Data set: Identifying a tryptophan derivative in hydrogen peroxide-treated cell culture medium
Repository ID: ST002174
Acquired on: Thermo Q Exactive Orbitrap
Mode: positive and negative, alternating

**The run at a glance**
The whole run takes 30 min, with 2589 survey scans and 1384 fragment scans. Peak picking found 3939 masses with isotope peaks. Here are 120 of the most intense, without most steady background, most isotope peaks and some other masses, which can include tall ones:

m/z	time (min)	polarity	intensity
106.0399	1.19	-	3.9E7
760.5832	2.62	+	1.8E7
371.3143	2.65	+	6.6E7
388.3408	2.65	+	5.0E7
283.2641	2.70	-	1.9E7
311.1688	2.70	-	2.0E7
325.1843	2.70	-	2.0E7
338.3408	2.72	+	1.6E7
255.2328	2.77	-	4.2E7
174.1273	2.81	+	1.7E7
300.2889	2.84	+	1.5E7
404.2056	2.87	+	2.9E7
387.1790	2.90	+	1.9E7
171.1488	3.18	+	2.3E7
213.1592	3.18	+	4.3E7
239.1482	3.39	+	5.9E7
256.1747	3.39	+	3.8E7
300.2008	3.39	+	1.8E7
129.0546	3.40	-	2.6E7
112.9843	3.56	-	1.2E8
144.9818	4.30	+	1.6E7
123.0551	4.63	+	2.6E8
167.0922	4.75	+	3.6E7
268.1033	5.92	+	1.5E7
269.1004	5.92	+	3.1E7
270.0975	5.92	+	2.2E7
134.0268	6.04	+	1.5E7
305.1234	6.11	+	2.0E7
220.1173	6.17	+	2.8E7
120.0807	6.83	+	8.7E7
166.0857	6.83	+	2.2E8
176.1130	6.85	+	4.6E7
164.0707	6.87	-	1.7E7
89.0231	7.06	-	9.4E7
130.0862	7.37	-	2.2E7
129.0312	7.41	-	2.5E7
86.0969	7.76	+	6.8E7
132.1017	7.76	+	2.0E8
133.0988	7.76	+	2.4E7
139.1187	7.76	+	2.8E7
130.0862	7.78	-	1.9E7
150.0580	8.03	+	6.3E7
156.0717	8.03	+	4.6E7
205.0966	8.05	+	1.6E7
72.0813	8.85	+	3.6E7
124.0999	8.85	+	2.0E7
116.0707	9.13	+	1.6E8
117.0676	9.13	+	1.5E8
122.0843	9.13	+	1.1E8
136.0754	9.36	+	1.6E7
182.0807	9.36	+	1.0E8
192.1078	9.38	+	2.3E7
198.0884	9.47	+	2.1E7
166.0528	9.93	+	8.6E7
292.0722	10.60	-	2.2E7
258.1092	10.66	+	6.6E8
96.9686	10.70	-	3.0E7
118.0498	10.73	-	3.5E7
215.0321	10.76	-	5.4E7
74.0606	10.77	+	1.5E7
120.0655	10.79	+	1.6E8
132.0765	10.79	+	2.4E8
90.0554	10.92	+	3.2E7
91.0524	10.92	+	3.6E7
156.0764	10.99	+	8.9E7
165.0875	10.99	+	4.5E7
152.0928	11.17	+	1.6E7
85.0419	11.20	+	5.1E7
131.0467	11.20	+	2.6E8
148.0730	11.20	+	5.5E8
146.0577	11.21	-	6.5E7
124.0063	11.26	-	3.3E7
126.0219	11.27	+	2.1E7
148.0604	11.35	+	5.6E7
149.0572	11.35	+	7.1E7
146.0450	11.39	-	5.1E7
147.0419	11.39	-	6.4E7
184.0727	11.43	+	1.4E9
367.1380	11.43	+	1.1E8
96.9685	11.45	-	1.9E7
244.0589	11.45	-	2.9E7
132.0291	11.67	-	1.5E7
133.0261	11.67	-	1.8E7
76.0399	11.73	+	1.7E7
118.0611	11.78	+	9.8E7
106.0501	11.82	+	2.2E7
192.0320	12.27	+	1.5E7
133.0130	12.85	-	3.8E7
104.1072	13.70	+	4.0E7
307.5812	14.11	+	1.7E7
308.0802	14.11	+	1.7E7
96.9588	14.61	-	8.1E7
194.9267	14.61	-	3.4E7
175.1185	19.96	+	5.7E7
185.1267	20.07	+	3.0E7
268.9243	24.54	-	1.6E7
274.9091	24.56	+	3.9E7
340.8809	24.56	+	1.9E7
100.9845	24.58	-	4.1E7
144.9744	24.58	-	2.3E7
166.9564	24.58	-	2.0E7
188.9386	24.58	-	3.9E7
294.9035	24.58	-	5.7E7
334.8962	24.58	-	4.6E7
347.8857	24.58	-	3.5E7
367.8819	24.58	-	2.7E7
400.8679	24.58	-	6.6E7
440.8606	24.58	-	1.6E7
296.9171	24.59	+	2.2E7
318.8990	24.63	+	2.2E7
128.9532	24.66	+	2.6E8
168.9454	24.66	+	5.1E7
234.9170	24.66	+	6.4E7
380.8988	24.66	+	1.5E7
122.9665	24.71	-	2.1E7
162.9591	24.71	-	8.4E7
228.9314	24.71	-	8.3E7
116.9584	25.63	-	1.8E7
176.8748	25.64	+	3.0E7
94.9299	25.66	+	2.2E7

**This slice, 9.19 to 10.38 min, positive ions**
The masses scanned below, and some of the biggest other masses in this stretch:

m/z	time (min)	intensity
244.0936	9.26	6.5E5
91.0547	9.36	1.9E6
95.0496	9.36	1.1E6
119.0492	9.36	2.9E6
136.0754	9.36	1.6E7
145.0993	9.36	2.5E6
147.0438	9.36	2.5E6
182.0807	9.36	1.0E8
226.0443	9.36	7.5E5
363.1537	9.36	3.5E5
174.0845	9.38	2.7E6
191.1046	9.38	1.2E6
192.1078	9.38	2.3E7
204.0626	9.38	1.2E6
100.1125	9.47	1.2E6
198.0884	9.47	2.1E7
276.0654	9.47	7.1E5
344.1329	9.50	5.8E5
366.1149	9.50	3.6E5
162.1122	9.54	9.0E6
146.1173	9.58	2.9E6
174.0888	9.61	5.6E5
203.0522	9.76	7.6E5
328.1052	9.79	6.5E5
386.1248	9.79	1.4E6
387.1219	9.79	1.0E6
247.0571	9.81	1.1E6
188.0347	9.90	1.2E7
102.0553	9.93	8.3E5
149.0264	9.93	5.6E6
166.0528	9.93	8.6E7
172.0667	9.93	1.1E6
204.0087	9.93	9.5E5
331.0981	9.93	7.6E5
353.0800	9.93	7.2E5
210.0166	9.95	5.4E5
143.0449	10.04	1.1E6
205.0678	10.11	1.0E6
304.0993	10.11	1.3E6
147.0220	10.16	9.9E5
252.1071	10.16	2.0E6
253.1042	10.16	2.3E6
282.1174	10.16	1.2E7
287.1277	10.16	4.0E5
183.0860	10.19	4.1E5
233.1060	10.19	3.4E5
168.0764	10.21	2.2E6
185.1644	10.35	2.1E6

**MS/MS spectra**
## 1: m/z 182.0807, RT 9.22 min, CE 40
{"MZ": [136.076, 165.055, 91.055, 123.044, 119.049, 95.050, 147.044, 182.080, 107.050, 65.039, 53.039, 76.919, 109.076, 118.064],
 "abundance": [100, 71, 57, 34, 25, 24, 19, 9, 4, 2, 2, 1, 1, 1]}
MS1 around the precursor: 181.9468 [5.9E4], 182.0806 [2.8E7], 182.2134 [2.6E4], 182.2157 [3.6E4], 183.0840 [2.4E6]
[M+H]+, C9H11NO3, NC(Cc1ccc(O)cc1)C(=O)O, Tyrosine [level 2].
Annotated peaks:
m/z 182.080 C9H12NO3+ precursor
m/z 165.055 C9H9O3+
m/z 147.044 C9H7O2+
m/z 136.076 C8H10NO+
m/z 123.044 C7H7O2+
m/z 119.049 C8H7O+
m/z 118.064 C8H8N+
m/z 107.050 C7H7O+
m/z 95.050 C6H7O+
m/z 91.055 C7H7+
m/z 65.039 C5H5+
m/z 53.039 C4H5+

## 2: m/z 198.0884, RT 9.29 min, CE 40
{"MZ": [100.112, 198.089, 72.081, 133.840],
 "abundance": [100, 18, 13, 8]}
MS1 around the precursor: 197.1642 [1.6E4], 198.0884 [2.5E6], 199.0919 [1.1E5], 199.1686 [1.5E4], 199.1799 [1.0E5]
Ion formula probably C6H17NO4P+. Estimated probability 0.63.
Annotated peaks:
m/z 198.089 C6H17NO4P+ precursor
m/z 100.112 C6H14N+
m/z 72.081 C4H10N+

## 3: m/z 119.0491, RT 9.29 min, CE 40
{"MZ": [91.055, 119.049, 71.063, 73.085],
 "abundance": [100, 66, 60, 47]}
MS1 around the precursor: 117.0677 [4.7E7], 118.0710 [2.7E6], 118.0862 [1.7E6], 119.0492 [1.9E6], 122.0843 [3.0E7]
Comes out with scan 1, whose fragments include this mass, so it may be a piece broken off in the ion source. Without that clue: Ion formula probably C8H7O+. Another ion of the same compound would help confirm this.

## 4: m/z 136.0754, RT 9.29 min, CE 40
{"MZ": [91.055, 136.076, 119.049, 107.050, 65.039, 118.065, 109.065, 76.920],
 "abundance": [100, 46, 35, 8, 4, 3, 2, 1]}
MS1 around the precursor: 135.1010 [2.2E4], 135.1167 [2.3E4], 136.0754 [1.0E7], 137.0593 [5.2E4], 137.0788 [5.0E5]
Appears at about the same time as scan 1, whose fragments include this mass, so it may be a piece broken off in the ion source. Going by this scan only: The ion is C8H10NO+. Estimated probability 1.00.
Annotated peaks:
m/z 136.076 C8H10NO+ precursor
m/z 119.049 C8H7O+
m/z 107.050 C7H7O+
m/z 91.055 C7H7+
m/z 65.039 C5H5+

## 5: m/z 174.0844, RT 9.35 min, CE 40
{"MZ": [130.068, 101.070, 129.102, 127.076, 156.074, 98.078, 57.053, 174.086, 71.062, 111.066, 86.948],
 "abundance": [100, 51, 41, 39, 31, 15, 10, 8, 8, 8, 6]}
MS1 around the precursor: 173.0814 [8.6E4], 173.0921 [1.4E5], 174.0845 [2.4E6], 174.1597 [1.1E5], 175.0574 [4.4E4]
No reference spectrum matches. No formula scored well. Losses from the precursor: H2O to 156.074.

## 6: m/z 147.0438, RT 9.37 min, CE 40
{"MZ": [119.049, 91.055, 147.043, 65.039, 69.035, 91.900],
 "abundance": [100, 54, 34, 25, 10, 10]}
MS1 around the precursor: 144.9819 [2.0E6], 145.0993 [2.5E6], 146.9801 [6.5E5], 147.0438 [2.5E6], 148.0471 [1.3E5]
Appears at about the same time as scan 1, which has this ion among its fragments, so it may be a piece broken off in the ion source. From this scan alone: The ion is C9H7O2+. Estimated probability 1.00.
Annotated peaks:
m/z 147.043 C9H7O2+ precursor
m/z 119.049 C8H7O+
m/z 91.055 C7H7+
m/z 65.039 C5H5+

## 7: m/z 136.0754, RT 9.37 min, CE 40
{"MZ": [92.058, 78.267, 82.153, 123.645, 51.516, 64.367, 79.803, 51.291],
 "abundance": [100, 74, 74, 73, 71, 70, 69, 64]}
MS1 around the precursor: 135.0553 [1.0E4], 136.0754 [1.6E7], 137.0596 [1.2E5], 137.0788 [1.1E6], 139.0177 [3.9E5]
Appears at about the same time as scan 1, whose fragments include this mass, so it may be a piece broken off in the ion source. Going by this scan only: Ion formula probably C8H10NO+. Possibly formed in the source. Much of the strong signal is not assigned to this ion.

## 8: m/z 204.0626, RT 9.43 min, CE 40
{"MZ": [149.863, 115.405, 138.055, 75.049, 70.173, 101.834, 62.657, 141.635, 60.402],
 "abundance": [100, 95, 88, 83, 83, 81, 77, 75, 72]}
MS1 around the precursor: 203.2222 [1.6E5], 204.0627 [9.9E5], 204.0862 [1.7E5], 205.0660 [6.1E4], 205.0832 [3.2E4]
This mass peaks at the same time as that of scan 1, and together they fit one molecule, C9H11NO3, as [M+H]+ there and [M+Na]+ here. So this ion is probably C9H11NNaO3+.

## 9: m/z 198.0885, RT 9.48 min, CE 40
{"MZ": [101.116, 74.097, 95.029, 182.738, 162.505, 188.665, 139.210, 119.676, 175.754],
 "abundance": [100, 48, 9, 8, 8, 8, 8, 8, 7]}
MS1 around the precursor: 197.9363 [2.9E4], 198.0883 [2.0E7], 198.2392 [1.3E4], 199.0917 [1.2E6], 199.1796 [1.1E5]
The ion is C6H17NO4P+. This scan alone may not settle the call. Much of the strong signal is not assigned to this ion.

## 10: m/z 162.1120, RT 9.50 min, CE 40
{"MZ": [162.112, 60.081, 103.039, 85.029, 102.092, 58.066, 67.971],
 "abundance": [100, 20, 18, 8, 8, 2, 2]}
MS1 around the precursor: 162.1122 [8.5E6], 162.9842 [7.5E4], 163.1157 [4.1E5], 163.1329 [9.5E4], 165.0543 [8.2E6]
The ion is C7H16NO3+. Estimated probability 1.00.
Annotated peaks:
m/z 162.112 C7H16NO3+ precursor
m/z 103.039 C4H7O3+
m/z 102.092 C5H12NO+
m/z 85.029 C4H5O2+
m/z 60.081 C3H10N+
m/z 58.066 C3H8N+

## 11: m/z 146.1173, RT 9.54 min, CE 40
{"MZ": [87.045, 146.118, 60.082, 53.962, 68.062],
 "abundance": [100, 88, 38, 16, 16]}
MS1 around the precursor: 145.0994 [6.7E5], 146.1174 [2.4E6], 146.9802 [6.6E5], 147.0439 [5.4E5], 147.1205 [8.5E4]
The ion is C7H16NO2+. Estimated probability 1.00.
Annotated peaks:
m/z 146.118 C7H16NO2+ precursor
m/z 87.045 C4H7O2+
m/z 60.082 C3H10N+

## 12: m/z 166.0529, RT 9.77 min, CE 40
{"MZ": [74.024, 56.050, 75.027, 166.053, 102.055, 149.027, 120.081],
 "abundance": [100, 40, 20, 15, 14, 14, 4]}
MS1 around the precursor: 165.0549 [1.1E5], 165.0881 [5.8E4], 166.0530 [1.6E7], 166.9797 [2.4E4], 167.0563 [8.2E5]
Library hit: Methionine sulfoxide; C5H11NO3S; [M+H]+; CS(=O)CCC(N)C(=O)O.
Annotated peaks:
m/z 166.053 C5H12NO3S+ precursor
m/z 149.027 C5H9O3S+
m/z 102.055 C4H8NO2+ (*CCC(N)C(=O)O)
m/z 74.024 C2H4NO2+
m/z 56.050 C3H6N+

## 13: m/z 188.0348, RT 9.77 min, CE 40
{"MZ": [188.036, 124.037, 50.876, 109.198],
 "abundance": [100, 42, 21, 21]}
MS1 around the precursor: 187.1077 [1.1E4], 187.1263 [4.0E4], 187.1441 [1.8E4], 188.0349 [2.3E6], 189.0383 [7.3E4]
Appears at about the same time as scan 12, and together they fit one molecule, C5H11NO3S, as [M+H]+ there and [M+Na]+ here. That would make the ion C5H11NNaO3S+.

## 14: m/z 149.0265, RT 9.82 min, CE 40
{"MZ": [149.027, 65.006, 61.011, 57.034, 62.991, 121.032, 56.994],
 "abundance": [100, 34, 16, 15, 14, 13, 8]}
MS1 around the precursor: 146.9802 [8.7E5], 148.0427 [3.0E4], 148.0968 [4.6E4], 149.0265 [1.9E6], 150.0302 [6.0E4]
Appears at about the same time as scan 12, and together they fit one molecule, C5H11NO3S, as [M+H]+ there and [M+H-NH3]+ here. So this ion is probably C5H9O3S+.
Annotated peaks:
m/z 149.027 C5H9O3S+ precursor
m/z 121.032 C4H9O2S+
m/z 65.006 CH5OS+
m/z 62.991 CH3OS+
m/z 61.011 C2H5S+
m/z 57.034 C3H5O+

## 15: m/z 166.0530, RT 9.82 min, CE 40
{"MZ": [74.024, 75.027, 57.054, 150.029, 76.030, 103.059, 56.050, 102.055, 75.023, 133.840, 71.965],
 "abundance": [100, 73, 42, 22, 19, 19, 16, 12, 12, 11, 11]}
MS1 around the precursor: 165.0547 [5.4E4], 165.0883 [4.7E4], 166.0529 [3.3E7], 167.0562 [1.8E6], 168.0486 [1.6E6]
[M+H]+ of C5H11NO3S, probably Methionine sulfoxide, C[S+]([O-])CCC(N)C(=O)O. This scan alone may not settle the call. Estimated probability 0.80.
Annotated peaks:
m/z 102.055 C4H8NO2+ (*CCC(N)C(=O)O)
m/z 75.027 C3H7S+
m/z 74.024 C2H4NO2+
m/z 56.050 C3H6N+
Ranked candidates for C5H11NO3S [M+H]+:
Methionine sulfoxide, C[S+]([O-])CCC(N)C(=O)O, p=80%
not listed, p=20%

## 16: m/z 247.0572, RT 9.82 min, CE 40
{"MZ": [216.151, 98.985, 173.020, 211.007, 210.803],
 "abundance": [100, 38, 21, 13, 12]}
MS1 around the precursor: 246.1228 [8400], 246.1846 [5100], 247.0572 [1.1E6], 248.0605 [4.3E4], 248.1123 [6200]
Ion C6H16O8P+, likely [M+H]+ of C6H15O8P; structure open. Much of the strong signal is not assigned to this ion.

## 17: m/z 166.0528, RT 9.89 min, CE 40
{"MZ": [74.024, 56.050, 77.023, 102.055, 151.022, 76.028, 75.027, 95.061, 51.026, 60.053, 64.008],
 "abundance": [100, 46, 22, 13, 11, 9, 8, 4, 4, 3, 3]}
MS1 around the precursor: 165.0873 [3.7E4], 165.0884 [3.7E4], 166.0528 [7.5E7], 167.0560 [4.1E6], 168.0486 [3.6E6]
Tentatively Methionine sulfoxide, C[S+]([O-])CCC(N)C(=O)O (C5H11NO3S, [M+H]+). Estimated probability 0.66. Likely class: Carboxylic acids and derivatives.
Annotated peaks:
m/z 102.055 C4H8NO2+
m/z 77.023 C2H5O3+
m/z 74.024 C2H4NO2+
m/z 56.050 C3H6N+
Ranked candidates for C5H11NO3S [M+H]+:
Methionine sulfoxide, C[S+]([O-])CCC(N)C(=O)O, p=66%
not listed, p=34%

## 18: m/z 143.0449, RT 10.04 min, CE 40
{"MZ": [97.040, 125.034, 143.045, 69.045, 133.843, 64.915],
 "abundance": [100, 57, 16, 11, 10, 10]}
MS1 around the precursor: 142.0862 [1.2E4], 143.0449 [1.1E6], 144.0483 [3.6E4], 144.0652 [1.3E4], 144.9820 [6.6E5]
Ion C5H7N2O3+, likely [M+H]+ of C5H6N2O3; structure open. Estimated probability 0.74.
Annotated peaks:
m/z 143.045 C5H7N2O3+ precursor
m/z 125.034 C5H5N2O2+
m/z 97.040 C4H5N2O+
m/z 69.045 C3H5N2+

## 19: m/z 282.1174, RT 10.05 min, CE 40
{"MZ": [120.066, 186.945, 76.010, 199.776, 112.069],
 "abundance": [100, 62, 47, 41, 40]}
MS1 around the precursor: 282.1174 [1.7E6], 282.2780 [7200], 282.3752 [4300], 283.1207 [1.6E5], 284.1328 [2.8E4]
Ion formula probably C10H20NO8+. Another ion of the same compound would help confirm this. Much of the strong signal is not assigned to this ion.

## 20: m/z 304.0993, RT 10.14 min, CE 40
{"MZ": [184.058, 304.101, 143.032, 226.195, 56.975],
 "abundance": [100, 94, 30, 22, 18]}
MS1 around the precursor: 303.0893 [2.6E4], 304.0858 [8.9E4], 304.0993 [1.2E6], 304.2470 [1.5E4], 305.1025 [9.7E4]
Ion formula probably C10H19NNaO8+. Estimated probability 0.90.
Annotated peaks:
m/z 304.101 C10H19NNaO8+ precursor
m/z 184.058 C6H11NNaO4+
m/z 143.032 C4H8NaO4+

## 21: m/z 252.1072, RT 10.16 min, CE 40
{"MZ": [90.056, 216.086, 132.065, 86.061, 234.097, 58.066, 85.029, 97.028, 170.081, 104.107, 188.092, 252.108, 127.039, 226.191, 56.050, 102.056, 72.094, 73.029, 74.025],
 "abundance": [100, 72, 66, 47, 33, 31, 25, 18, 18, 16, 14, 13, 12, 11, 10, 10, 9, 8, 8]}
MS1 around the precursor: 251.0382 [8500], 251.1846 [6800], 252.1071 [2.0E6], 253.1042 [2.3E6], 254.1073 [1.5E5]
Ion C9H18NO7+, likely [M+H]+ of C9H17NO7; structure open. Estimated probability 0.96.
Annotated peaks:
m/z 252.108 C9H18NO7+ precursor
m/z 234.097 C9H16NO6+
m/z 216.086 C9H14NO5+
m/z 188.092 C8H14NO4+
m/z 170.081 C8H12NO3+
m/z 132.065 C5H10NO3+
m/z 127.039 C6H7O3+
m/z 104.107 C5H14NO+
m/z 102.056 C4H8NO2+
m/z 97.028 C5H5O2+
m/z 90.056 C3H8NO2+
m/z 86.061 C4H8NO+
m/z 85.029 C4H5O2+
m/z 74.025 C2H4NO2+
m/z 73.029 C3H5O2+
m/z 58.066 C3H8N+
m/z 56.050 C3H6N+
Ranked candidates for C9H17NO7 [M+H]+:
CC(NC(C=O)C(O)C(O)C(O)CO)C(=O)O, p=10%
N-(1-deoxy-fructopyranos-1-yl)-alanine betaine, CC(NCC1(O)OCC(O)C(O)C1O)C(=O)O, p=6%
N-(1-Deoxy-1-fructosyl)alanine, CC(NCC1(O)OC(CO)C(O)C1O)C(=O)O, p=5%
not listed, p=79%

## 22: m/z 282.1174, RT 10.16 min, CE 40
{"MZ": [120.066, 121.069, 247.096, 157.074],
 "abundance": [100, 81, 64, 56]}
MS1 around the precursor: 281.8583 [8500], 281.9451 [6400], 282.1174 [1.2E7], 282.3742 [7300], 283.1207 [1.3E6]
Ion formula probably C10H20NO8+. Another ion of the same compound would help confirm this. Estimated probability 0.88.
Annotated peaks:
m/z 120.066 C4H10NO3+

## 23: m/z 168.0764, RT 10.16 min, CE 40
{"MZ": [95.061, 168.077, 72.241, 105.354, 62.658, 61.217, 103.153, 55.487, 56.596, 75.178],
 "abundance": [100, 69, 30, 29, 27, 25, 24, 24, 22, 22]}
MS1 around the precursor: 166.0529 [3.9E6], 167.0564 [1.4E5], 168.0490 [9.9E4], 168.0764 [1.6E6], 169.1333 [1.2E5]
The ion is C7H10N3O2+. This scan alone may not settle the call. Much of the strong signal is not assigned to this ion.

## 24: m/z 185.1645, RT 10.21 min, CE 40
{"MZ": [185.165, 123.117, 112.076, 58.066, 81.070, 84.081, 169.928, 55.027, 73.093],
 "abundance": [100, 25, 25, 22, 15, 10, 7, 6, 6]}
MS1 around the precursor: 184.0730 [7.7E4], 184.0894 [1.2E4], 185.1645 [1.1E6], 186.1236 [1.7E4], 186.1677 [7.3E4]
The ion is C10H21N2O+. Estimated probability 1.00.
Annotated peaks:
m/z 185.165 C10H21N2O+ precursor
m/z 123.117 C9H15+
m/z 112.076 C6H10NO+
m/z 84.081 C5H10N+
m/z 81.070 C6H9+
m/z 58.066 C3H8N+

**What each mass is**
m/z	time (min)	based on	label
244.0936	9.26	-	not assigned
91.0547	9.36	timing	probably an in-source fragment of the molecule that gives 182.0807 (putatively Tyrosine)
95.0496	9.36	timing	probably an in-source fragment of the molecule that gives 182.0807 (putatively Tyrosine)
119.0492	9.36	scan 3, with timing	C8H7O+, probably an in-source fragment of the molecule that gives 182.0807 (putatively Tyrosine)
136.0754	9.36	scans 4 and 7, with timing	C8H10NO+, probably an in-source fragment of the molecule that gives 182.0807 (putatively Tyrosine)
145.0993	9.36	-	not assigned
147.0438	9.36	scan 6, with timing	C9H7O2+, probably an in-source fragment of the molecule that gives 182.0807 (putatively Tyrosine)
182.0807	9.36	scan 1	putatively Tyrosine, C9H11NO3 [M+H]+
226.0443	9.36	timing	probably [M+2Na-H]+ of the molecule that gives 182.0807 (putatively Tyrosine)
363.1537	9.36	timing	probably [2M+H]+ of the molecule that gives 182.0807 (putatively Tyrosine)
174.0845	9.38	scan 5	not assigned
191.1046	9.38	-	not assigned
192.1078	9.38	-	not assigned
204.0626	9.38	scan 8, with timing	probably [M+Na]+ of the molecule that gives 182.0807 (putatively Tyrosine)
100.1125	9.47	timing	probably an in-source fragment of the molecule that gives 198.0884 (tentatively C6H17NO4P+)
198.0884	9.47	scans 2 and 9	tentatively C6H17NO4P+
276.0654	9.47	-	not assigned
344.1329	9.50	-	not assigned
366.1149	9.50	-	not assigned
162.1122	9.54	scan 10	C7H16NO3+
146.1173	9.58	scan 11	C7H16NO2+
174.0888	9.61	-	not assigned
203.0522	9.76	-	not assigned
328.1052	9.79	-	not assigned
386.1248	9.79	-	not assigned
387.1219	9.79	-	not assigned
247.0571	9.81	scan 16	probably C6H15O8P [M+H]+ (the spectrum may be mixed)
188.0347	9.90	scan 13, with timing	probably [M+Na]+ of the molecule that gives 166.0528 (putatively Methionine sulfoxide)
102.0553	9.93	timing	probably an in-source fragment of the molecule that gives 166.0528 (putatively Methionine sulfoxide)
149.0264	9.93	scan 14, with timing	probably [M+H-NH3]+ of the molecule that gives 166.0528 (putatively Methionine sulfoxide)
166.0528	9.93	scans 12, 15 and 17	putatively Methionine sulfoxide, C5H11NO3S [M+H]+
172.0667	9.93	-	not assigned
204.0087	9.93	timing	probably [M+K]+ of the molecule that gives 166.0528 (putatively Methionine sulfoxide)
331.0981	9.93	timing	probably [2M+H]+ of the molecule that gives 166.0528 (putatively Methionine sulfoxide)
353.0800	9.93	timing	probably [2M+Na]+ of the molecule that gives 166.0528 (putatively Methionine sulfoxide)
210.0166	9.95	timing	probably [M+2Na-H]+ of the molecule that gives 166.0528 (putatively Methionine sulfoxide)
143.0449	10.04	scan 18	probably C5H6N2O3 [M+H]+
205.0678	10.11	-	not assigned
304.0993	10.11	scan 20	tentatively C10H19NNaO8+
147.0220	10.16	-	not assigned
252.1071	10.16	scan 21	probably C9H17NO7 [M+H]+
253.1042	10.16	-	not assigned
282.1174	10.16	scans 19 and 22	tentatively C10H20NO8+ (the spectrum may be mixed)
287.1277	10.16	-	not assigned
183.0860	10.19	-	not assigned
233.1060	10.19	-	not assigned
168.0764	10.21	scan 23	probably C7H10N3O2+ (the spectrum may be mixed)
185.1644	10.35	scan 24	C10H21N2O+

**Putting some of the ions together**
- At 9.36 min, 9 masses probably come from one molecule, putatively Tyrosine (C9H11NO3): 182.0807 [M+H]+, 204.0626 [M+Na]+, 226.0443 [M+2Na-H]+, 363.1537 [2M+H]+, 91.0547 fragment, 95.0496 fragment, 119.0492 fragment, 136.0754 fragment and 147.0438 fragment.
- At 9.93 min, 8 masses probably come from one molecule, putatively Methionine sulfoxide (C5H11NO3S): 166.0528 [M+H]+, 188.0347 [M+Na]+, 204.0087 [M+K]+, 210.0166 [M+2Na-H]+, 331.0981 [2M+H]+, 353.0800 [2M+Na]+, 149.0264 [M+H-NH3]+ and 102.0553 fragment.